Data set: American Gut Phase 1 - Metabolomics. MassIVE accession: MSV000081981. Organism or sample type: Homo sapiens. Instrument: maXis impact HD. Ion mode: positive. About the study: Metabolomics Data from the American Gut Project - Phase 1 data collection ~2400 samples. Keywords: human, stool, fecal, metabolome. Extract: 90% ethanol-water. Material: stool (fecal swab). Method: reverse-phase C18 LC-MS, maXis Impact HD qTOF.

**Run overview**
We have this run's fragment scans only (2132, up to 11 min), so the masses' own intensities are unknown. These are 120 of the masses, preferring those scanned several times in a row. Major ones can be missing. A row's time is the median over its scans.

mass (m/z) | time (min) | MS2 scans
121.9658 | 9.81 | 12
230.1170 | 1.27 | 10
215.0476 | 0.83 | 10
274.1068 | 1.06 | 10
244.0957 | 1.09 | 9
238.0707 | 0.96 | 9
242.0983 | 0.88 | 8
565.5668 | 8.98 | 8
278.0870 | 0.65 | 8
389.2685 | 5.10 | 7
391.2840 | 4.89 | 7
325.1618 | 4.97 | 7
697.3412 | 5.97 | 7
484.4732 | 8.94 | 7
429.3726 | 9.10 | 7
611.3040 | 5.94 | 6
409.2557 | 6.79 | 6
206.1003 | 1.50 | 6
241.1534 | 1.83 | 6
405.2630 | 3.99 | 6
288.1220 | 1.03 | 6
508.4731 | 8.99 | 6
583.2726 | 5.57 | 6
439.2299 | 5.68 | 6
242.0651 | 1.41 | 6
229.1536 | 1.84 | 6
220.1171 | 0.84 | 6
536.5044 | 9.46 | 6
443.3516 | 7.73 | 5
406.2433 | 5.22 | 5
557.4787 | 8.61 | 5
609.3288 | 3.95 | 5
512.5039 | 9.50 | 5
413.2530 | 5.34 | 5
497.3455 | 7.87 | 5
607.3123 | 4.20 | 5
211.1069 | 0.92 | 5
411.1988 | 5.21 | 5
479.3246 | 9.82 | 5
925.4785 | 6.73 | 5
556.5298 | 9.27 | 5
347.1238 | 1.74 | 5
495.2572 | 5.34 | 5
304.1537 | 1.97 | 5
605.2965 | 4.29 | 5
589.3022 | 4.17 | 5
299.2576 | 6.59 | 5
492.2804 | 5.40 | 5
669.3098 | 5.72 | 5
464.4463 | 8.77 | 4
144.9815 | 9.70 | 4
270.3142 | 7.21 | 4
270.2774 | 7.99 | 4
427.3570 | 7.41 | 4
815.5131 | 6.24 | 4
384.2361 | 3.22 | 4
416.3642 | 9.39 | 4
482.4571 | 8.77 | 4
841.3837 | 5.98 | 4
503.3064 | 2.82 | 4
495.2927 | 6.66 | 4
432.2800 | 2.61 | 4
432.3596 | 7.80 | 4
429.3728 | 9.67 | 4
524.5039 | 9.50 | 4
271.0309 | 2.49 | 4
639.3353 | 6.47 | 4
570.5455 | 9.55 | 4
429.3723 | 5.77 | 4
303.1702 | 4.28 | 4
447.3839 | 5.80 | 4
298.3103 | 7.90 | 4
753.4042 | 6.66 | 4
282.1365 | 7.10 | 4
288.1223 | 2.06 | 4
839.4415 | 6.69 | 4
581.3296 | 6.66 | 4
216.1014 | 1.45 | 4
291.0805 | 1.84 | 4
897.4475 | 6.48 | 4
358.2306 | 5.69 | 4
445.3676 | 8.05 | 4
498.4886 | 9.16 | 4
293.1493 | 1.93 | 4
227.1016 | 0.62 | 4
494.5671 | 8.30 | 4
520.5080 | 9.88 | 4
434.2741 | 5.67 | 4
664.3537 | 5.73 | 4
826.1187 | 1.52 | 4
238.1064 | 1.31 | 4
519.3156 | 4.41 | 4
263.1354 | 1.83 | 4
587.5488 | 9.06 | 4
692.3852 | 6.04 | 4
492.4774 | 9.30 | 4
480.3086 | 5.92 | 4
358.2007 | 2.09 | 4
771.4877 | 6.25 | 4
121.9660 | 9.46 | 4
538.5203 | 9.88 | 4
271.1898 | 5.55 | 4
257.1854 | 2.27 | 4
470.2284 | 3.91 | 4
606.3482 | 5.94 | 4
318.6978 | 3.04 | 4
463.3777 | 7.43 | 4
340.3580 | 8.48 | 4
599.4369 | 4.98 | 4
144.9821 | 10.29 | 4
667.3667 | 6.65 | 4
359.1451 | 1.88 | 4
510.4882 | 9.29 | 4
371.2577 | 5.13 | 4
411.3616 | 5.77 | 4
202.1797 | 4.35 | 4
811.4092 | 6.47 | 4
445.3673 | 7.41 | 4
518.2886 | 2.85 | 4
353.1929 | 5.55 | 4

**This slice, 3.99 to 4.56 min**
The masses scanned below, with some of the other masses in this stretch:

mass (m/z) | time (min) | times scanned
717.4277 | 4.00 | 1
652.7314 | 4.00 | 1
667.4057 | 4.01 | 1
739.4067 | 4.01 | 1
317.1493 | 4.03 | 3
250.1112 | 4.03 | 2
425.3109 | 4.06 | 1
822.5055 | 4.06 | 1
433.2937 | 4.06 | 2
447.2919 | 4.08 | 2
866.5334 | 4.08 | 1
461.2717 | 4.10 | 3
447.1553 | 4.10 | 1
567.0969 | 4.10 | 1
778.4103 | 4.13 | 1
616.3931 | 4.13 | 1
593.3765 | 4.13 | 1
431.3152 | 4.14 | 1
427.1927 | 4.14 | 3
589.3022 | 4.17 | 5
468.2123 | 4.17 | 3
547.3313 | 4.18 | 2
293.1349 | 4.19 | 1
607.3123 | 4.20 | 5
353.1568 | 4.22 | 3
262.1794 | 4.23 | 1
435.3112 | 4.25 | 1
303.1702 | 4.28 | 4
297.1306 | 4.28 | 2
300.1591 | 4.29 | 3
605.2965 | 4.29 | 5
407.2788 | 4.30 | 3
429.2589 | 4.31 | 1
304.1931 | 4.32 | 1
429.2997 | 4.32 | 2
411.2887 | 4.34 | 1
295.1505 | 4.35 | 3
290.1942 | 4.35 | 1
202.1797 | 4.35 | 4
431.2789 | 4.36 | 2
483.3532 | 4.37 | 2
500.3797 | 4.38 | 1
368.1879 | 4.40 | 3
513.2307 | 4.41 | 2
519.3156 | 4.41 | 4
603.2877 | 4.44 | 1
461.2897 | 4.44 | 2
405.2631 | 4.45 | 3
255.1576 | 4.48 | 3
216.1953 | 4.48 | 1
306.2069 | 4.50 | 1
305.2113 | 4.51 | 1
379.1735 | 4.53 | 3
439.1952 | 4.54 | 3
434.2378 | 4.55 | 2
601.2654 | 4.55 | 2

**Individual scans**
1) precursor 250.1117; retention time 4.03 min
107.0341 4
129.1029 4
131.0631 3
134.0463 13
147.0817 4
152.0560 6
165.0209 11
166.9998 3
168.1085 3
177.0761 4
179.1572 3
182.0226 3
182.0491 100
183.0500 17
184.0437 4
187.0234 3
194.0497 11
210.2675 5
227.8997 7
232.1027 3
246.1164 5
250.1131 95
Losses from the precursor: C4H8 to 194.0497, C5H8 to 182.0491. Formula: undetermined. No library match.

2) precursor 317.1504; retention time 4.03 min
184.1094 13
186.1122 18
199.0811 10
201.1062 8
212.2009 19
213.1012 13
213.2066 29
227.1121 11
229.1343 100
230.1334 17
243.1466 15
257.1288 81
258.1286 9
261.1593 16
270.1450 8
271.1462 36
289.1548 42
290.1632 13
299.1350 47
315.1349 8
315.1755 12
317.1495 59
Ion formula C17H21N2O4+; adduct and structure open. A better scan would help confirm this.

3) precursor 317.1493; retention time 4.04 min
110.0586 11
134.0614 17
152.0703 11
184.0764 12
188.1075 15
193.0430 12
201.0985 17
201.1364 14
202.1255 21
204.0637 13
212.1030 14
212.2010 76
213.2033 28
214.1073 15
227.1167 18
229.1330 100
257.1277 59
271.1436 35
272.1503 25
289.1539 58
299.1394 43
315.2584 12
Ion C17H21N2O4+, likely [M+H]+ of C17H20N2O4; structure open.
Peak formulas, by exact mass:
- 299.1394 C17H19N2O3+ (loss of H2O)
- 289.1539 C16H21N2O3+ (loss of CO)
- 272.1503 C16H20N2O2+•
- 271.1436 C16H19N2O2+ (loss of CH2O2)
- 257.1277 C15H17N2O2+ (loss of C2H4O2)
- 229.1330 C14H17N2O+ (loss of C3H4O3)
- 227.1167 C14H15N2O+ (loss of C3H6O3)
- 214.1073 C10H16NO4+
- 212.1030 C11H16O4+•
- 188.1075 C12H14NO+
- 152.0703 C8H10NO2+

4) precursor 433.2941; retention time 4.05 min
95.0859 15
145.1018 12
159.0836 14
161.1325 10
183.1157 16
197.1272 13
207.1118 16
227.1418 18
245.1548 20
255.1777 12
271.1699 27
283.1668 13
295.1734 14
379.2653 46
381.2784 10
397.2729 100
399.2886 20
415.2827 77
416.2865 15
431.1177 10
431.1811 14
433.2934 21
Ion formula C26H41O5+; adduct and structure open.
Peak formulas, by exact mass:
- 433.2934 C26H41O5+ precursor
- 415.2827 C26H39O4+ (loss of H2O)
- 397.2729 C26H37O3+ (loss of 2 H2O)
- 271.1699 C18H23O2+
- 227.1418 C16H19O+
- 183.1157 C14H15+
- 161.1325 C12H17+
- 145.1018 C11H13+
- 95.0859 C7H11+

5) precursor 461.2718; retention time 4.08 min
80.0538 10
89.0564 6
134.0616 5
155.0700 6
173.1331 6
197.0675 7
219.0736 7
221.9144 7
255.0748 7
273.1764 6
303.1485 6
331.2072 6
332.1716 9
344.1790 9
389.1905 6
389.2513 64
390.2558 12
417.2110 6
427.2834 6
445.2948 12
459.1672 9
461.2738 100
Losses from the precursor: H2S to 427.2834. By mass alone: 155.0700 C8H11O3+. Formula: undetermined. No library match.

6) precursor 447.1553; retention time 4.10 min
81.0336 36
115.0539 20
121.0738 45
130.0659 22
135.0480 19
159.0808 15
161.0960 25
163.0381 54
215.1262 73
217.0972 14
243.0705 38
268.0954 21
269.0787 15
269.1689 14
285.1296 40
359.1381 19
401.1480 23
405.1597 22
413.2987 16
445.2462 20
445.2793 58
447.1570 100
By mass alone: 115.0539 C9H7+, 81.0336 C5H5O+. Formula: undetermined. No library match.

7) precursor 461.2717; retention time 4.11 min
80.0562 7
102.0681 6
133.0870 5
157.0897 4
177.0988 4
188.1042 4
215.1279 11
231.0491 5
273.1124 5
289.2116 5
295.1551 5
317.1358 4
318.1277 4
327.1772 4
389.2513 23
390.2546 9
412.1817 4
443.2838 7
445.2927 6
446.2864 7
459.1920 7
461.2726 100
Ion formula probably C27H41O4S+. This ion alone may not settle the call.

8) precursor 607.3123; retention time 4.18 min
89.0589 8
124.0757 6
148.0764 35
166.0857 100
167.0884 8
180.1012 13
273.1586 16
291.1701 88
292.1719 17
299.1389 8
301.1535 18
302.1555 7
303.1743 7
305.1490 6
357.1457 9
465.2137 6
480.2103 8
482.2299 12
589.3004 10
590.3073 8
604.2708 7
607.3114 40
Ion C33H43N4O7+, likely [M+H]+ of C33H42N4O7; structure open.
Peak formulas, by exact mass:
- 607.3114 C33H43N4O7+ precursor
- 589.3004 C33H41N4O6+ (loss of H2O)
- 482.2299 C31H32NO4+
- 480.2103 C26H30N3O6+
- 305.1490 C16H21N2O4+
- 303.1743 C22H23O+
- 301.1535 C17H21N2O3+
- 299.1389 C17H19N2O3+
- 291.1701 C16H23N2O3+
- 273.1586 C16H21N2O2+
- 180.1012 C10H14NO2+
- 166.0857 C9H12NO2+
- 148.0764 C9H10NO+
- 124.0757 C7H10NO+

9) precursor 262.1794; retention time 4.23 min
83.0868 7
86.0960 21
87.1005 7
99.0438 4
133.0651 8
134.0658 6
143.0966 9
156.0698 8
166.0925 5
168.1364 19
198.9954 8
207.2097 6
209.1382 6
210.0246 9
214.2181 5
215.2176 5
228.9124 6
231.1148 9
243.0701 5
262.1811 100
Ion formula probably C16H24NO2+.

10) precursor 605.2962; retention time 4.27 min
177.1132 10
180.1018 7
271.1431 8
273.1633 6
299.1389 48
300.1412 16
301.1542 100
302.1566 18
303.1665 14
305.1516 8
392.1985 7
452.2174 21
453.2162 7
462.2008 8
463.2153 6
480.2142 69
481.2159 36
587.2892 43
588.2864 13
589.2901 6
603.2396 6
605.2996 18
Ion C33H41N4O7+, likely [M+H]+ of C33H40N4O7; structure open.
Peak formulas, by exact mass:
- 605.2996 C33H41N4O7+ precursor
- 462.2008 C26H28N3O5+
- 453.2162 C29H29N2O3+
- 452.2174 C25H30N3O5+
- 303.1665 C12H23N4O5+
- 301.1542 C17H21N2O3+
- 299.1389 C17H19N2O3+
- 273.1633 C21H21+
- 271.1431 C16H19N2O2+
- 180.1018 C10H14NO2+

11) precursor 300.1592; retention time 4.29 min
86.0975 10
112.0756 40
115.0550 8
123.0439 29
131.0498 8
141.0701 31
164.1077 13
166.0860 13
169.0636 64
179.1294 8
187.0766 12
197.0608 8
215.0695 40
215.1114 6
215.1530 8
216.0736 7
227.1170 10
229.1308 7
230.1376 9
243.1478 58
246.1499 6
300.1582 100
Ion formula C18H22NO3+; adduct and structure open.
Peak formulas, by exact mass:
- 300.1582 C18H22NO3+ precursor
- 215.0695 C13H11O3+ (loss of C5H11N)
- 179.1294 C11H17NO+•
- 169.0636 C12H9O+
- 166.0860 C9H12NO2+
- 141.0701 C11H9+
- 131.0498 C9H7O+
- 123.0439 C7H7O2+
- 115.0550 C9H7+
- 112.0756 C6H10NO+
Chance of each structure for C18H21NO3 [M+H]+:
- O=C(C=CC=CC=Cc1ccc(O)c(O)c1)N1CCCCC1 14%
- O=C(c1coc2ccc(O)c(CN3CCCCC3)c12)C1CC1 5%
- other 81%

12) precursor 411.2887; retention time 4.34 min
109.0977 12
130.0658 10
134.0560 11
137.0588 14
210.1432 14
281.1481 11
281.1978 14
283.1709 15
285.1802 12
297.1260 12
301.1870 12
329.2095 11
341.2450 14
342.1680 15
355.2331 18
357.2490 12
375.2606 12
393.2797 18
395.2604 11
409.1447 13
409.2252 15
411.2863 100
Ion formula probably C27H39O3+. Much of the strong signal is not assigned to this ion.

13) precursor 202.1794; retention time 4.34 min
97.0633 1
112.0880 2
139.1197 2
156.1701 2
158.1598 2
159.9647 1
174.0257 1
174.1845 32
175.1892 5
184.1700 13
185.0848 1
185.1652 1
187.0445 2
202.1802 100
Ion C11H24NO2+, likely [M+H]+ of C11H23NO2; structure open. A better scan would help confirm this.
Peak formulas, by exact mass:
- 202.1802 C11H24NO2+ precursor
- 184.1700 C11H22NO+ (loss of H2O)
- 174.1845 C10H24NO+ (loss of CO)

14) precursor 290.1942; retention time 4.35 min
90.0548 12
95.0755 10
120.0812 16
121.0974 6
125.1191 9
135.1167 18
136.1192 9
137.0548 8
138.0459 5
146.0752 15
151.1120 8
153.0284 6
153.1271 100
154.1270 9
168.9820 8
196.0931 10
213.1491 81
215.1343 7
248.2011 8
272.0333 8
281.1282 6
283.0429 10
By mass alone: 153.1271 C10H17O+, 135.1167 C10H15+, 120.0812 C8H10N+, 90.0548 C3H8NO2+. Commonly read as 120.0812 (phenylalanine immonium), though other structures fit. Formula: undetermined. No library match.

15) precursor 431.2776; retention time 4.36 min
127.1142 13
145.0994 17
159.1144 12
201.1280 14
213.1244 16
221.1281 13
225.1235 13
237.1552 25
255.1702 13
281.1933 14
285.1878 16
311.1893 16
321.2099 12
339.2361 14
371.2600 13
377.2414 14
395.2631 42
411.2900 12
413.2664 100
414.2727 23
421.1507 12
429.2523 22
Ion formula probably C26H39O5+. Much of the strong signal is not assigned to this ion.

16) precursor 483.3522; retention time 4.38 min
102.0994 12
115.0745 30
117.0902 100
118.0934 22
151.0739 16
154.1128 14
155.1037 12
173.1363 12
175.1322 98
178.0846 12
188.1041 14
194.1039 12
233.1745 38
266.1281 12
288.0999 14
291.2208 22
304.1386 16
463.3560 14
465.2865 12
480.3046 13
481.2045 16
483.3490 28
[M+H]+ of C24H50O9, probably PPG (8), CC(O)COC(C)COC(C)COC(C)COC(C)COC(C)COC(C)COC(C)CO.

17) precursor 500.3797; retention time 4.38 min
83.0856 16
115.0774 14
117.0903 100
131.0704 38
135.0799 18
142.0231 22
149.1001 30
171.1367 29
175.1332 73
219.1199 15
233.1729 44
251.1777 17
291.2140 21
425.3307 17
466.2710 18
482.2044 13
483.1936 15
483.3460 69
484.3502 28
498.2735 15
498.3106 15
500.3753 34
Elutes with scan 16, and the two masses fit one molecule, C24H50O9, as [M+H]+ there and [M+NH4]+ here. [M+NH4]+ of C24H50O9; a weak lead is PPG (8), CC(O)COC(C)COC(C)COC(C)COC(C)COC(C)COC(C)COC(C)CO or something close to it.

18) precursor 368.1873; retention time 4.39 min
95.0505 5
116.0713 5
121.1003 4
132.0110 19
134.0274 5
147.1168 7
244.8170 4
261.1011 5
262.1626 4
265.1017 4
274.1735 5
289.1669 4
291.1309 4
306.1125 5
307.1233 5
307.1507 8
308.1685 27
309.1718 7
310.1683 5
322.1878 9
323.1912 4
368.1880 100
Ion C19H30NO4S+, likely [M+H]+ of C19H29NO4S; structure open. A better scan would help confirm this.
Peak formulas, by exact mass:
- 368.1880 C19H30NO4S+ precursor
- 308.1685 C17H26NO2S+ (loss of C2H4O2)
- 307.1233 C16H21NO3S+•
- 289.1669 C17H23NO3+•
- 274.1735 C18H26S+•
- 262.1626 C16H24NS+
- 147.1168 C11H15+
- 134.0274 C4H8NO2S+
- 132.0110 C4H6NO2S+
- 121.1003 C9H13+
- 116.0713 C5H10NO2+

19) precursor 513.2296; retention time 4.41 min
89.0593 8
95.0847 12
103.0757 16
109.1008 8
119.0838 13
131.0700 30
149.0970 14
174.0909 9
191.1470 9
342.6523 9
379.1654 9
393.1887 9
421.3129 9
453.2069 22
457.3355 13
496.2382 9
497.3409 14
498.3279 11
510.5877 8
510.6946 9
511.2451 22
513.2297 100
Losses from the precursor: C2H4O2 to 453.2069. By mass alone: 131.0700 C6H11O3+, 109.1008 C8H13+, 103.0757 C5H11O2+, 95.0847 C7H11+, 89.0593 C4H9O2+. Commonly read as 89.0593 (polyethylene glycol unit), though other structures fit. Formula: undetermined. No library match.

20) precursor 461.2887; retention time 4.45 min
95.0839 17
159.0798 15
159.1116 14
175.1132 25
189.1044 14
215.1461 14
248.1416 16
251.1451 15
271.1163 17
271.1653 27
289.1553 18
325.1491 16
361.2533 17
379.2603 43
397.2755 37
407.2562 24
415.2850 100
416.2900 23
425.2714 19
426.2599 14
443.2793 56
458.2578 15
Ion formula C27H41O6+; adduct and structure open.

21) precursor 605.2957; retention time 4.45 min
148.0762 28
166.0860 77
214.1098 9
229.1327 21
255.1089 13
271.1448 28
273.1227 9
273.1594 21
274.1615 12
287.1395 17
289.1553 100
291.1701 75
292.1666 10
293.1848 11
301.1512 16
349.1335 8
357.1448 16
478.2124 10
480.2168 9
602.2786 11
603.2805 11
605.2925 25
Ion formula probably C33H41N4O7+.
Peak formulas, by exact mass:
- 605.2925 C33H41N4O7+ precursor
- 480.2168 C31H30NO4+
- 478.2124 C30H28N3O3+
- 357.1448 C19H21N2O5+
- 293.1848 C16H25N2O3+
- 291.1701 C16H23N2O3+
- 289.1553 C16H21N2O3+
- 287.1395 C16H19N2O3+
- 273.1594 C16H21N2O2+
- 273.1227 C15H17N2O3+
- 271.1448 C16H19N2O2+
- 255.1089 C10H15N4O4+
- 229.1327 C14H17N2O+
- 166.0860 C9H12NO2+
- 148.0762 C9H10NO+

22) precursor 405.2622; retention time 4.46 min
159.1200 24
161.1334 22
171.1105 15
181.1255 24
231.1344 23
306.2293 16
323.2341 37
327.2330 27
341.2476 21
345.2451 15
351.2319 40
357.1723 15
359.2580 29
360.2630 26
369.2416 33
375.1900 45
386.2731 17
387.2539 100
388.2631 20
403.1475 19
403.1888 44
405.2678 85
Losses from the precursor: 2 H2O to 369.2416, CH2O2 to 359.2580. Formula: undetermined. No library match.

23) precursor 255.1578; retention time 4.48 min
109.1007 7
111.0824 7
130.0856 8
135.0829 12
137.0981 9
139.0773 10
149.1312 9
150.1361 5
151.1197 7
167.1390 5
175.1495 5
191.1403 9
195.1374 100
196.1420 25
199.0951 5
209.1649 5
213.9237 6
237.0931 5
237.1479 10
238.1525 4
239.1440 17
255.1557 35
Ion C14H23O4+, likely [M+H]+ of C14H22O4; structure open. A better scan would help confirm this.
Peak formulas, by exact mass:
- 255.1557 C14H23O4+ precursor
- 237.1479 C14H21O3+ (loss of H2O)
- 195.1374 C12H19O2+ (loss of C2H4O2)
- 109.1007 C8H13+

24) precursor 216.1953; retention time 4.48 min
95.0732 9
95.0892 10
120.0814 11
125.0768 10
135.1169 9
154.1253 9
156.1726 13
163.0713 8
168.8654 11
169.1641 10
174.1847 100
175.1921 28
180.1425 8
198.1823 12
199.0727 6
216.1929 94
Losses from the precursor: C2H2O to 174.1847. By mass alone: 174.1847 C10H24NO+. Formula candidates: C12H26NO2+ 0.49. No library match.

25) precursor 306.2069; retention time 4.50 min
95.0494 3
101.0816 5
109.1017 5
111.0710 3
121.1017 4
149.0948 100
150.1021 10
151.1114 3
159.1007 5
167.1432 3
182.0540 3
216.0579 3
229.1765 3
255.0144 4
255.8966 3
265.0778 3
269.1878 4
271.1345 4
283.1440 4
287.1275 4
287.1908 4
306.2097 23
Ion formula C18H28NO3+; adduct and structure open. A better scan would help confirm this.

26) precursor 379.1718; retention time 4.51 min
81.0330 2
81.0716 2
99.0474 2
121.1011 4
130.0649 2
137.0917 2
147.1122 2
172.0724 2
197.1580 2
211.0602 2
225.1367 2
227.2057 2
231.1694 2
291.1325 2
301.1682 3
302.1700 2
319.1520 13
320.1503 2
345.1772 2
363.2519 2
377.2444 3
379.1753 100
By mass alone: 147.1122 C6H15N2O2+, 130.0649 C9H8N+, 121.1011 C9H13+. Formula: undetermined. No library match.

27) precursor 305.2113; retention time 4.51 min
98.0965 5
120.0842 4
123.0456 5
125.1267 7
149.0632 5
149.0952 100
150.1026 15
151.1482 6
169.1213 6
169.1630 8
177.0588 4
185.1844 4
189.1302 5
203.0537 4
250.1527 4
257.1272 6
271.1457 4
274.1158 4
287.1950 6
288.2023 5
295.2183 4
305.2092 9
Ion formula probably C19H29O3+.
Peak formulas, by exact mass:
- 305.2092 C19H29O3+ precursor
- 169.1213 C10H17O2+
- 151.1482 C11H19+
- 149.0952 C10H13O+

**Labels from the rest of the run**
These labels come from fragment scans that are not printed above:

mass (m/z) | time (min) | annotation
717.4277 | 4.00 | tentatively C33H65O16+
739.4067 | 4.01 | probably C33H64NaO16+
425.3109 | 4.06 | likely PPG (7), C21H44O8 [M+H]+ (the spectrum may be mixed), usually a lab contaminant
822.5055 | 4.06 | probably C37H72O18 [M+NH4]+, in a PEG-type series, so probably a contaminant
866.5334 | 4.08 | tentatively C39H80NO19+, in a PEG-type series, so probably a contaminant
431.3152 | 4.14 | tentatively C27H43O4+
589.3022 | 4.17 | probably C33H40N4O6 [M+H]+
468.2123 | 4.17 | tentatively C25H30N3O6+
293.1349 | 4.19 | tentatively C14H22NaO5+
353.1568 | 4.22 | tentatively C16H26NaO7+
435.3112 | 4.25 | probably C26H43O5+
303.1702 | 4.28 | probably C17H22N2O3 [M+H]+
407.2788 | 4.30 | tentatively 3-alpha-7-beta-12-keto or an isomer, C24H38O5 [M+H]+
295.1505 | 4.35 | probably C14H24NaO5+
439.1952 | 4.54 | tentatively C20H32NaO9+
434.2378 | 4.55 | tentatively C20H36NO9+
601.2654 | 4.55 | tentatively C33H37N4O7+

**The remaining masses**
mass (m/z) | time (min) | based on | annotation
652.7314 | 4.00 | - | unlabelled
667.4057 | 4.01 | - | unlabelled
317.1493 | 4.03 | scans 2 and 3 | probably C17H20N2O4 [M+H]+
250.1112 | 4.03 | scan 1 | unlabelled
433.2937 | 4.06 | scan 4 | C26H41O5+
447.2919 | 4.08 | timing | probably [M+Na]+ of the molecule that gives 425.3109 (likely PPG (7)), usually a lab contaminant
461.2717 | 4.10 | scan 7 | tentatively C27H41O4S+
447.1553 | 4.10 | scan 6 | unlabelled
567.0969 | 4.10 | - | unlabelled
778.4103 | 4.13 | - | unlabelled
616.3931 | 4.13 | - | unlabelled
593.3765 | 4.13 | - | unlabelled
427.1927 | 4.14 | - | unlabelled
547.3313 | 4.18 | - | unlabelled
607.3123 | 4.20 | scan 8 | probably C33H42N4O7 [M+H]+
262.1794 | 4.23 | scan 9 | tentatively C16H24NO2+
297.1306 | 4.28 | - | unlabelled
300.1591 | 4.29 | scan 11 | C18H22NO3+
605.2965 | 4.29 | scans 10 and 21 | probably C33H40N4O7 [M+H]+
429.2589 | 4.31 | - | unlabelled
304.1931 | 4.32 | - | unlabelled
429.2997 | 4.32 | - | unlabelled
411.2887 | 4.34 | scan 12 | tentatively C27H39O3+ (the spectrum may be mixed)
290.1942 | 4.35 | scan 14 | unlabelled
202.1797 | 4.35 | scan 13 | probably C11H23NO2 [M+H]+
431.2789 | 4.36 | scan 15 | tentatively C26H39O5+ (the spectrum may be mixed)
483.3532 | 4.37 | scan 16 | likely PPG (8), C24H50O9 [M+H]+, usually a lab contaminant
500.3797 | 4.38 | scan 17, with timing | probably [M+NH4]+ of the molecule that gives 483.3532 (likely PPG (8)), usually a lab contaminant
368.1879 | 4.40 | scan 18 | probably C19H29NO4S [M+H]+
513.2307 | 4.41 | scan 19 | unlabelled
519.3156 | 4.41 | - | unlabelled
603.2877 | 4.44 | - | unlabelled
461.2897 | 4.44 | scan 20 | probably C27H41O6+
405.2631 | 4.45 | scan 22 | unlabelled
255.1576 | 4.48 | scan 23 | probably C14H22O4 [M+H]+
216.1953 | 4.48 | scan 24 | unlabelled
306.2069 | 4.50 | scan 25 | probably C18H28NO3+
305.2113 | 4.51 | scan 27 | tentatively C19H29O3+
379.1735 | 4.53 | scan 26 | unlabelled

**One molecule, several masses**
- At 4.06 min, 2 masses probably come from one molecule, likely PPG (7) (C21H44O8), usually a lab contaminant: 425.3109 [M+H]+ and 447.2919 [M+Na]+.
- At 4.37 min, 2 masses probably come from one molecule, likely PPG (8) (C24H50O9), usually a lab contaminant: 483.3532 [M+H]+ and 500.3797 [M+NH4]+.